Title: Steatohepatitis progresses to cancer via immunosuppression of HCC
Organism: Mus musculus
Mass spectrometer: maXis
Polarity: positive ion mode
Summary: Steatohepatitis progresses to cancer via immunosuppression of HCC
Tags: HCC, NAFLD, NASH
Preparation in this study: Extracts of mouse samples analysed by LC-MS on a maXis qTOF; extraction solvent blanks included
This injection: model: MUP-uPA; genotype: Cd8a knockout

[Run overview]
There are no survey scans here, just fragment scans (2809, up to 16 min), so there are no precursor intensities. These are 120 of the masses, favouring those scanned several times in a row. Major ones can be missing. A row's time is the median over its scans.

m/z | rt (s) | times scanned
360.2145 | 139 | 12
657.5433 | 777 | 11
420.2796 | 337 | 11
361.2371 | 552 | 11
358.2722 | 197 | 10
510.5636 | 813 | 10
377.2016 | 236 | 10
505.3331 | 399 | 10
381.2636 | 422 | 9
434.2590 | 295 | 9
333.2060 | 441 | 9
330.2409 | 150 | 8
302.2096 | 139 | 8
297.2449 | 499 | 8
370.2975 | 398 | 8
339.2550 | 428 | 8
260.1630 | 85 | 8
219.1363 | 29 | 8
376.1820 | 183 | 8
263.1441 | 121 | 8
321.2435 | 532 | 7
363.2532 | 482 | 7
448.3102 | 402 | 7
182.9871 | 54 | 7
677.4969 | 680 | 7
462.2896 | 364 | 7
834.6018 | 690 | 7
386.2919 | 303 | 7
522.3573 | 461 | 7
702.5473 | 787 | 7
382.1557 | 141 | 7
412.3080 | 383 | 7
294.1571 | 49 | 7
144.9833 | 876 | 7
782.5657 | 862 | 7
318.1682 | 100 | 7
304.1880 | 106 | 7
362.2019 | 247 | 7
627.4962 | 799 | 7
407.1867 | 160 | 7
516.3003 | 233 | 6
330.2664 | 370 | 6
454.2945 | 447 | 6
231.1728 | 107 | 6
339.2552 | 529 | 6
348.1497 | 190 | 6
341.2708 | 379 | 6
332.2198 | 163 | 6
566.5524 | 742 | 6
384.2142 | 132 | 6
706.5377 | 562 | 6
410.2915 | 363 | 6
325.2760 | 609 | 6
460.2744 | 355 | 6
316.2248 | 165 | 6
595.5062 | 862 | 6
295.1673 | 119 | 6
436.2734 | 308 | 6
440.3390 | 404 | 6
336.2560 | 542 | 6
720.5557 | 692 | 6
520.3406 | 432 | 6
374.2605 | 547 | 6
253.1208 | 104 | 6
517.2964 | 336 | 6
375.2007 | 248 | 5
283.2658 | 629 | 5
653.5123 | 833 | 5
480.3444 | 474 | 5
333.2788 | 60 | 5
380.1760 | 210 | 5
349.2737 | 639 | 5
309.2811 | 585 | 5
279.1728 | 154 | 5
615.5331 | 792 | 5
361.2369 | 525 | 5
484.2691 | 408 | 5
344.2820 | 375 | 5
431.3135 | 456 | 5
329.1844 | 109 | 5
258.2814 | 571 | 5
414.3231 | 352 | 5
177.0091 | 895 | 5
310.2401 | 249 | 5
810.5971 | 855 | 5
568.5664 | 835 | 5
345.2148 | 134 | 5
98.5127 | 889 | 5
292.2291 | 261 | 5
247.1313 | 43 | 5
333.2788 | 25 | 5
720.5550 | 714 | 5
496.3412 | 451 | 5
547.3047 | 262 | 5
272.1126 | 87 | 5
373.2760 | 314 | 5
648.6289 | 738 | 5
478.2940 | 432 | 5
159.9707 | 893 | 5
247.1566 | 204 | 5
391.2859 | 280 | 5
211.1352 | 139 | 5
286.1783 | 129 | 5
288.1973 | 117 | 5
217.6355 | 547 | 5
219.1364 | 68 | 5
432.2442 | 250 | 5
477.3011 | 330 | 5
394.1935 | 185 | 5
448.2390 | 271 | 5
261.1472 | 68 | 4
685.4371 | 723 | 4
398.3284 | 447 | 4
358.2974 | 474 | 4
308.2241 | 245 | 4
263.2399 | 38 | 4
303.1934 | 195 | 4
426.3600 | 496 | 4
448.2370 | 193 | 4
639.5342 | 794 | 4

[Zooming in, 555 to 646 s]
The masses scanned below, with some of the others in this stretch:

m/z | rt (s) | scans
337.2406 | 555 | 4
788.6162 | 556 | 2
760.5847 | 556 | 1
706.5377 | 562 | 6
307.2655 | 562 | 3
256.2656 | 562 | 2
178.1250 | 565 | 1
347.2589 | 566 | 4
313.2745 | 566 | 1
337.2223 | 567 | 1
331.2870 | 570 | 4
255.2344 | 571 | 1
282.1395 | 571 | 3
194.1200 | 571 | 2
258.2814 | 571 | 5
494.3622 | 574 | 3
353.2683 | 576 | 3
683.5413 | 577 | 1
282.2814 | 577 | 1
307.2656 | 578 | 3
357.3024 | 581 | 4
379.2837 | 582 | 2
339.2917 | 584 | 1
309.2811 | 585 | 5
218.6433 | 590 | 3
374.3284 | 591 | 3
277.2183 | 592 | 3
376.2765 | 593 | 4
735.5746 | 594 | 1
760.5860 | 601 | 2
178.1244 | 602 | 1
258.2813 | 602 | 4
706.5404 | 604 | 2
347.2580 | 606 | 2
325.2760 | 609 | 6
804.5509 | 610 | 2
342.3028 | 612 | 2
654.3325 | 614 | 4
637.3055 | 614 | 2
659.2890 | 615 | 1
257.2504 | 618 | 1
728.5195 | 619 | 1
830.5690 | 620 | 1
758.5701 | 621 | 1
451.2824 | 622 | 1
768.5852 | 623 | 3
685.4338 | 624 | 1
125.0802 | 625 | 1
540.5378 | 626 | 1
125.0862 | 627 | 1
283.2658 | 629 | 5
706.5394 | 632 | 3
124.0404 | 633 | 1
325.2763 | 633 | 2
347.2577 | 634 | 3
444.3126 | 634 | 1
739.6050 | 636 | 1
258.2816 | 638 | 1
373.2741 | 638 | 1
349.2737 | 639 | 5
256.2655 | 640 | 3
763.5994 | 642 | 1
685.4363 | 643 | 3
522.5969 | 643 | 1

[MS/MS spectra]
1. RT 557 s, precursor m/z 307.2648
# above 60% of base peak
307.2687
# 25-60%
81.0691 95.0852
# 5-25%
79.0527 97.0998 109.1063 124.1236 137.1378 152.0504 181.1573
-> Ion formula probably C20H35O2+.

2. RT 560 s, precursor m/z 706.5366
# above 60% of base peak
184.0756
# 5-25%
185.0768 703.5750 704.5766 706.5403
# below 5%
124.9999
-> Ion C38H77NO8P+, likely [M+H]+ of C38H76NO8P; structure open. Estimated probability 1.00. Likely class: Glycerophospholipids.
Peak assignments:
- 124.9999 C2H6O4P+
- 706.5403 precursor

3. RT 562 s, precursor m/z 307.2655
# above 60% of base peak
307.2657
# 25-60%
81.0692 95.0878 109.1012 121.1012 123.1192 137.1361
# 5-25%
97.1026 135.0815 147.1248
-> Ion formula probably C20H35O2+. Estimated probability 0.86.
Peak assignments:
- 81.0692 C6H9+
- 95.0878 C7H11+
- 97.1026 C7H13+
- 109.1012 C8H13+ loss of C12H22O2
- 121.1012 C9H13+ loss of C11H22O2
- 123.1192 C9H15+ loss of C11H20O2
- 135.0815 C9H11O+ loss of C11H24O
- 307.2657 precursor

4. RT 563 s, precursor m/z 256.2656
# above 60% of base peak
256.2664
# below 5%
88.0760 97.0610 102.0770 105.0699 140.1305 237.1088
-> Ion formula probably C16H34NO+. This scan alone may not settle the call.

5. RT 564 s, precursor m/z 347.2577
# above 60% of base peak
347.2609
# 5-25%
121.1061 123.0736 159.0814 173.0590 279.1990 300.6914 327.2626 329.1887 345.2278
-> Ion formula probably C22H35O3+. This scan alone may not settle the call.

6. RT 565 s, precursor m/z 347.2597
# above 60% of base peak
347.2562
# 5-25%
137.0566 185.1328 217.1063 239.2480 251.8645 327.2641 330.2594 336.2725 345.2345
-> Ion formula probably C22H35O3+. This scan alone may not settle the call.

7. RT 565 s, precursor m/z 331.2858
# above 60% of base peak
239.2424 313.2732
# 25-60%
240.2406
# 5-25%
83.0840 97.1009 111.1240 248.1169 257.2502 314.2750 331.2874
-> Ion C19H39O4+, likely [M+H]+ of C19H38O4; structure open. Some main peaks are unassigned, so the spectrum may be mixed.

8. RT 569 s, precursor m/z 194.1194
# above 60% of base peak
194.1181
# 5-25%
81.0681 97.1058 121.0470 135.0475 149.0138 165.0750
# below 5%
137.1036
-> Ion formula probably C11H16NO2+. This scan alone may not settle the call.

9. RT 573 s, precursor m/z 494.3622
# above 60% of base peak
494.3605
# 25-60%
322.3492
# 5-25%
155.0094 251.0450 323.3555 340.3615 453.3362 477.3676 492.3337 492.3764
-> Probably LPE O-20:1, C25H52NO6P, as [M+H]+. Estimated probability 0.75.
Peak assignments:
- 322.3492 C22H44N+ loss of C3H9O6P
- 340.3615 C22H46NO+ loss of C3H7O5P
- 453.3362 C23H50O6P+ loss of C2H3N
- 494.3605 precursor

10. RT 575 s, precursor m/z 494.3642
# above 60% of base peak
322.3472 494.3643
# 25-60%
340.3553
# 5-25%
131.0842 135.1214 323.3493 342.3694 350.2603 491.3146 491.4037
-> Ion formula probably C25H53NO6P+. This scan alone may not settle the call.

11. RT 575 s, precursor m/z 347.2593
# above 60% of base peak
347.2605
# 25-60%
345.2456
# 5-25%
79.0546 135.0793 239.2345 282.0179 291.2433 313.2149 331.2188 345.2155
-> Ion formula probably C22H35O3+. This ion alone may not settle the call.

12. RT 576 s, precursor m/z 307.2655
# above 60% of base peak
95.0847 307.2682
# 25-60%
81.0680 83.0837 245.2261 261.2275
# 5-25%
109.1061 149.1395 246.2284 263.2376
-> Ion formula probably C20H35O2+.

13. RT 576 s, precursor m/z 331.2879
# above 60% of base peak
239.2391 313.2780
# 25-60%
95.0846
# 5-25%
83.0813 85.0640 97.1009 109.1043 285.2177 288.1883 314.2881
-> A weak lead: MG 16:0, C19H38O4, [M+H]+. Estimated probability 0.58.
Peak assignments:
- 85.0640 C5H9O+
- 95.0846 C7H11+
- 97.1009 C7H13+
- 239.2391 C16H31O+ loss of C3H8O3
- 313.2780 C19H37O3+ loss of H2O

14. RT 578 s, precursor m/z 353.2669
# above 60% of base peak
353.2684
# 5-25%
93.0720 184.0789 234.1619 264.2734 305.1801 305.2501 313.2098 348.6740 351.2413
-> Ion formula probably C21H37O4+. This scan alone may not settle the call.

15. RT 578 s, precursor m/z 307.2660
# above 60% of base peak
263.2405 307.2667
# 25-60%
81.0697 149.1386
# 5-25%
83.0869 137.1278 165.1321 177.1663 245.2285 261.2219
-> Ion formula probably C20H35O2+.

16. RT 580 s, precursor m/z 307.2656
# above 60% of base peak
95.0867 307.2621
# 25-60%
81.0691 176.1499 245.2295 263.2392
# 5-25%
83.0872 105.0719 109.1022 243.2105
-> Ion formula probably C20H35O2+. Estimated probability 0.84.
Peak assignments:
- 81.0691 C6H9+
- 83.0872 C6H11+
- 95.0867 C7H11+
- 105.0719 C8H9+
- 109.1022 C8H13+ loss of C12H22O2
- 243.2105 C18H27+
- 245.2295 C18H29+ loss of C2H6O2
- 263.2392 C18H31O+ loss of C2H4O
- 307.2621 precursor

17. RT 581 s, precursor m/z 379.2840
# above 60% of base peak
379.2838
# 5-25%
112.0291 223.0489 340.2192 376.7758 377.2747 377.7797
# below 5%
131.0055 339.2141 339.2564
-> Ion formula probably C21H40NaO4+. This ion alone may not settle the call.

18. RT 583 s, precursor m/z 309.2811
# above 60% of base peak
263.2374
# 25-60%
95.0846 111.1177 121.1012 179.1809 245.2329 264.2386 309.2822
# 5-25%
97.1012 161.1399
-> A weak lead: FA 18:2 ethyl ester, C20H36O2, [M+H]+. Estimated probability 0.63.
Peak assignments:
- 95.0846 C7H11+
- 97.1012 C7H13+
- 111.1177 C8H15+ loss of C12H22O2
- 121.1012 C9H13+ loss of C11H24O2
- 179.1809 C13H23+ loss of C7H14O2
- 263.2374 C18H31O+ loss of C2H6O
- 309.2822 precursor

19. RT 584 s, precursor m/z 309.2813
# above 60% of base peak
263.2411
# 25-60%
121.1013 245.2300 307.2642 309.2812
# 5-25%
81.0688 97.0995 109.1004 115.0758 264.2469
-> A weak lead: FA 18:2 ethyl ester, C20H36O2, [M+H]+. Estimated probability 0.65.
Peak assignments:
- 81.0688 C6H9+
- 109.1004 C8H13+
- 115.0758 C6H11O2+ loss of C14H26
- 121.1013 C9H13+ loss of C11H24O2
- 245.2300 C18H29+
- 263.2411 C18H31O+ loss of C2H6O
- 309.2812 precursor

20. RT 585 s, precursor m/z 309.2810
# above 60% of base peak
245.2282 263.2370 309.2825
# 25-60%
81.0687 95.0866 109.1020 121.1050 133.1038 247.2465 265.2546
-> Ion C20H37O2+, likely [M+H]+ of C20H36O2; structure open. Estimated probability 0.75.
Peak assignments:
- 81.0687 C6H9+
- 95.0866 C7H11+
- 109.1020 C8H13+
- 133.1038 C10H13+
- 245.2282 C18H29+
- 247.2465 C18H31+ loss of C2H6O2
- 263.2370 C18H31O+ loss of C2H6O
- 265.2546 C18H33O+ loss of C2H4O
- 309.2825 precursor

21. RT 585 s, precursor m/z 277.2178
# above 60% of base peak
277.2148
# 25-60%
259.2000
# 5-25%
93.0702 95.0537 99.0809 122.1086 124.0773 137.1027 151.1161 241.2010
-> Ion formula C18H29O2+; adduct and structure open. This scan alone may not settle the call.

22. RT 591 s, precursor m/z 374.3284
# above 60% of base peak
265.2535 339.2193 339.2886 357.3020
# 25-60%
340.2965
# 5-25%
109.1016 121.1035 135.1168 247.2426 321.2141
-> Probably MG 18:1, C21H40O4, as [M+NH4]+. Estimated probability 0.89.
Peak assignments:
- 109.1016 C8H13+
- 121.1035 C9H13+
- 135.1168 C10H15+
- 247.2426 C18H31+
- 265.2535 C18H33O+
- 339.2886 C21H39O3+ loss of H2O + NH3
- 357.3020 C21H41O4+ loss of NH3

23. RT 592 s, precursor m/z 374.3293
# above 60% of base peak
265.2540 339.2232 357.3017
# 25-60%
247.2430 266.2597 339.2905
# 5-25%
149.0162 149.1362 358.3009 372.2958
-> Ion C21H44NO4+, likely [M+NH4]+ of C21H40O4; structure open. Estimated probability 0.82. Likely class: Glycerolipids. This scan alone may not settle the call.
Peak assignments:
- 247.2430 C18H31+
- 265.2540 C18H33O+
- 339.2905 C21H39O3+ loss of H2O + NH3
- 357.3017 C21H41O4+ loss of NH3
- 358.3009 C20H40NO4+ loss of CH4

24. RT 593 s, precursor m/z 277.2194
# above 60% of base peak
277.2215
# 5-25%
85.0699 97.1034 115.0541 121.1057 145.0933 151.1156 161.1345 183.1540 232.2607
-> Ion formula C18H29O2+; adduct and structure open. This scan alone may not settle the call.

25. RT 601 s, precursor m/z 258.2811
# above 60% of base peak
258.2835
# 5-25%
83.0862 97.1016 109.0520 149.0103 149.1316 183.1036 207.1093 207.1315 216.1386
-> Ion formula probably C16H36NO+. This scan alone may not settle the call.

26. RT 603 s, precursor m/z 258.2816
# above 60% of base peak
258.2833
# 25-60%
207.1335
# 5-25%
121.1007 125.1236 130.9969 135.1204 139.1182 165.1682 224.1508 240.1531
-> Ion formula probably C16H36NO+. This scan alone may not settle the call.

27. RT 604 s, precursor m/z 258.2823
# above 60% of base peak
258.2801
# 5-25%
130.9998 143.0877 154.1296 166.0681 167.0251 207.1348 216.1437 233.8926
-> Ion formula probably C16H36NO+. This scan alone may not settle the call.

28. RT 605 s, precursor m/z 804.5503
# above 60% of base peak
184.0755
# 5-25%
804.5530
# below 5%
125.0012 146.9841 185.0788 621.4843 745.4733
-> Ion C46H79NO8P+, likely [M+H]+ of C46H78NO8P; structure open. Estimated probability 0.95. Likely class: Glycerophospholipids.

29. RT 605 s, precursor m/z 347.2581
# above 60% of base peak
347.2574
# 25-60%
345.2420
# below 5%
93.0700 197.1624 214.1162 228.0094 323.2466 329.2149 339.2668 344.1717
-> Ion formula probably C20H36NaO3+. This ion alone may not settle the call.

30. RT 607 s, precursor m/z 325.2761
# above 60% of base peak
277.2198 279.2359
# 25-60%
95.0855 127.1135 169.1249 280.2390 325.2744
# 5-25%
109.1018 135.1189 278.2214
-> Ion C20H37O3+, likely [M+H]+ of C20H36O3; structure open. This scan alone may not settle the call. Estimated probability 0.85.
Peak assignments:
- 95.0855 C7H11+
- 109.1018 C8H13+
- 127.1135 C8H15O+ loss of C12H22O2
- 135.1189 C10H15+ loss of C10H22O3
- 169.1249 C10H17O2+ loss of C10H20O
- 277.2198 C18H29O2+
- 279.2359 C18H31O2+ loss of C2H6O
- 325.2744 precursor

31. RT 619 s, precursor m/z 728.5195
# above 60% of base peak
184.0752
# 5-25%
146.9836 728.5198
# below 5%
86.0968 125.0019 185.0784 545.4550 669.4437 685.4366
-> [M+H]+ of PC 32:3, C40H74NO8P. Estimated probability 0.95.
Peak assignments:
- 146.9836 C4H4O4P+
- 728.5198 precursor

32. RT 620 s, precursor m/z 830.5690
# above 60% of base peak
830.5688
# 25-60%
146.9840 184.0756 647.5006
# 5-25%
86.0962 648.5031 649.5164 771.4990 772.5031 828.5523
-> Ion formula C46H82NNaO8P+; adduct and structure open. Estimated probability 0.94. Likely class: Glycerophospholipids.
Peak assignments:
- 86.0962 C5H12N+
- 771.4990 C43H73NaO8P+ loss of C3H9N
- 830.5688 precursor

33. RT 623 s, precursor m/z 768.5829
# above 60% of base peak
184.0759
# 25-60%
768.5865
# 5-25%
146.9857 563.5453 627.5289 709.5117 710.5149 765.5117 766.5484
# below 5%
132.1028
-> Ion C44H83NO7P+, likely [M+H]+ of C44H82NO7P; structure open. Estimated probability 0.83. Likely class: Glycerophospholipids.
Peak assignments:
- 132.1028 C6H14NO2+
- 146.9857 C4H4O4P+
- 563.5453 C37H71O3+
- 710.5149 C40H73NO7P+ loss of C4H10
- 768.5865 precursor

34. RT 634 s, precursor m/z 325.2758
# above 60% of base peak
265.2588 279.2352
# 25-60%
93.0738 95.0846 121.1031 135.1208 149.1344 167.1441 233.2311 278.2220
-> Ion formula probably C20H37O3+. This scan alone may not settle the call.

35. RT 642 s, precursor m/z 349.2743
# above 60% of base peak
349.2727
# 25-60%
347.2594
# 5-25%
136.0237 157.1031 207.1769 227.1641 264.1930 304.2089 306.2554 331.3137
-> Ion formula probably C22H37O3+. This scan alone may not settle the call.

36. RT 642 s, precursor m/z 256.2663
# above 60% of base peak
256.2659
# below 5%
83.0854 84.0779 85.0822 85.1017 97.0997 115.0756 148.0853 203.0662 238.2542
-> Ion formula probably C16H34NO+. This scan alone may not settle the call.

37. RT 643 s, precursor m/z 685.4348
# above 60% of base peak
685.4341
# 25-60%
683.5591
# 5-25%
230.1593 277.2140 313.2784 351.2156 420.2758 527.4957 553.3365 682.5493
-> Ion formula probably C42H63NaO4P+. This ion alone may not settle the call.

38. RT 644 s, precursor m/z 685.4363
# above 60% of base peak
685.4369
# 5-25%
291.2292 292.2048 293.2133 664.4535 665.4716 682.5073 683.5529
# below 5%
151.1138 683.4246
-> Ion formula probably C42H63NaO4P+. This ion alone may not settle the call.

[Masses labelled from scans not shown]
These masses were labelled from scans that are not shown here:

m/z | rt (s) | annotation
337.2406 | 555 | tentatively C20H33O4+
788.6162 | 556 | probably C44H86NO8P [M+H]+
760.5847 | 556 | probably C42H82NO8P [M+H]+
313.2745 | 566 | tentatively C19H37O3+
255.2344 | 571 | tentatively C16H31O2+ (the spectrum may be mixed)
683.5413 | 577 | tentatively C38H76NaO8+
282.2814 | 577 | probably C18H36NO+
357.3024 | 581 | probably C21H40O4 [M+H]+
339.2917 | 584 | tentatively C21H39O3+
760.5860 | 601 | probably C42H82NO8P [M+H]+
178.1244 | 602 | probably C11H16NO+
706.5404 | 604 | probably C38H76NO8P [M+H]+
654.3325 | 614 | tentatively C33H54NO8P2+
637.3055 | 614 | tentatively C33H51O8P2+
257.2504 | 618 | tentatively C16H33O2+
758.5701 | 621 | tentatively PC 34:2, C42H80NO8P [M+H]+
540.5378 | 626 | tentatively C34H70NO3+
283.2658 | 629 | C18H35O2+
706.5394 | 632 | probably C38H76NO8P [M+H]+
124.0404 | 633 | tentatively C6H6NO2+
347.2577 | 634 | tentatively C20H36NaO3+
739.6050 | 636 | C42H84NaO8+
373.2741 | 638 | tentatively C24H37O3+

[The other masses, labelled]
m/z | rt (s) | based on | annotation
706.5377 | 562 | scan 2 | probably C38H76NO8P [M+H]+
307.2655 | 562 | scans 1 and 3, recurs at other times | tentatively C20H35O2+ (perhaps background, or a peak's tail)
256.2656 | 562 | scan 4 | tentatively C16H34NO+
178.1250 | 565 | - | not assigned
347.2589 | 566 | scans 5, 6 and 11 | tentatively C22H35O3+
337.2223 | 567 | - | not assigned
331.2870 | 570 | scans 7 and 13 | tentatively MG 16:0, C19H38O4 [M+H]+
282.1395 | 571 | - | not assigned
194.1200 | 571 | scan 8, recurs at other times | tentatively C11H16NO2+ (perhaps background, or a peak's tail)
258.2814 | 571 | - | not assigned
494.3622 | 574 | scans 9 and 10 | likely LPE O-20:1, C25H52NO6P [M+H]+
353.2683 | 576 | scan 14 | tentatively C21H37O4+
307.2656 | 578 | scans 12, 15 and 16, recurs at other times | tentatively C20H35O2+ (perhaps background, or a peak's tail)
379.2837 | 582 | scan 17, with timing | probably [M+Na]+ of the molecule that gives 357.3024 (C21H40O4)
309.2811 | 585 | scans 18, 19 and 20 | tentatively FA 18:2 ethyl ester, C20H36O2 [M+H]+
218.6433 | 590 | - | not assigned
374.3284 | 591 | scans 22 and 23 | likely MG 18:1, C21H40O4 [M+NH4]+
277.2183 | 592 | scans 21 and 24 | probably C18H29O2+
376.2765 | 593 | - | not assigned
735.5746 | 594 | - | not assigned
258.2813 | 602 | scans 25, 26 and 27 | tentatively C16H36NO+
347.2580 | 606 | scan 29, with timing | probably [M+Na]+ of the molecule that gives 325.2760 (C20H36O3)
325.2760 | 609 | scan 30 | probably C20H36O3 [M+H]+
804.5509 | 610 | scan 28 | probably C46H78NO8P [M+H]+
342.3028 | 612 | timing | probably [M+NH4]+ of the molecule that gives 325.2760 (C20H36O3)
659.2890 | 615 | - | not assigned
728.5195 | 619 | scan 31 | PC 32:3, C40H74NO8P [M+H]+
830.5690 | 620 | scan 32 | C46H82NNaO8P+
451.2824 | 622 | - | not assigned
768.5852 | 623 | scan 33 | probably C44H82NO7P [M+H]+
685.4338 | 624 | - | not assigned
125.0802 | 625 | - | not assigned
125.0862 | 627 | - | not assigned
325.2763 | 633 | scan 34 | tentatively C20H37O3+
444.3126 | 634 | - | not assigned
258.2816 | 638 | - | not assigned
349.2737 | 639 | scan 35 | tentatively C22H37O3+
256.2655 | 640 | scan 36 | tentatively C16H34NO+
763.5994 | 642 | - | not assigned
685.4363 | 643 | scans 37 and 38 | tentatively C42H63NaO4P+
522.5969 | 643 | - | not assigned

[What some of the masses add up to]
- At 581 s, 2 masses probably come from one molecule, C21H40O4: 357.3024 [M+H]+ and 379.2837 [M+Na]+.
- At 609 s, 3 masses probably come from one molecule, C20H36O3: 325.2760 [M+H]+, 347.2580 [M+Na]+ and 342.3028 [M+NH4]+.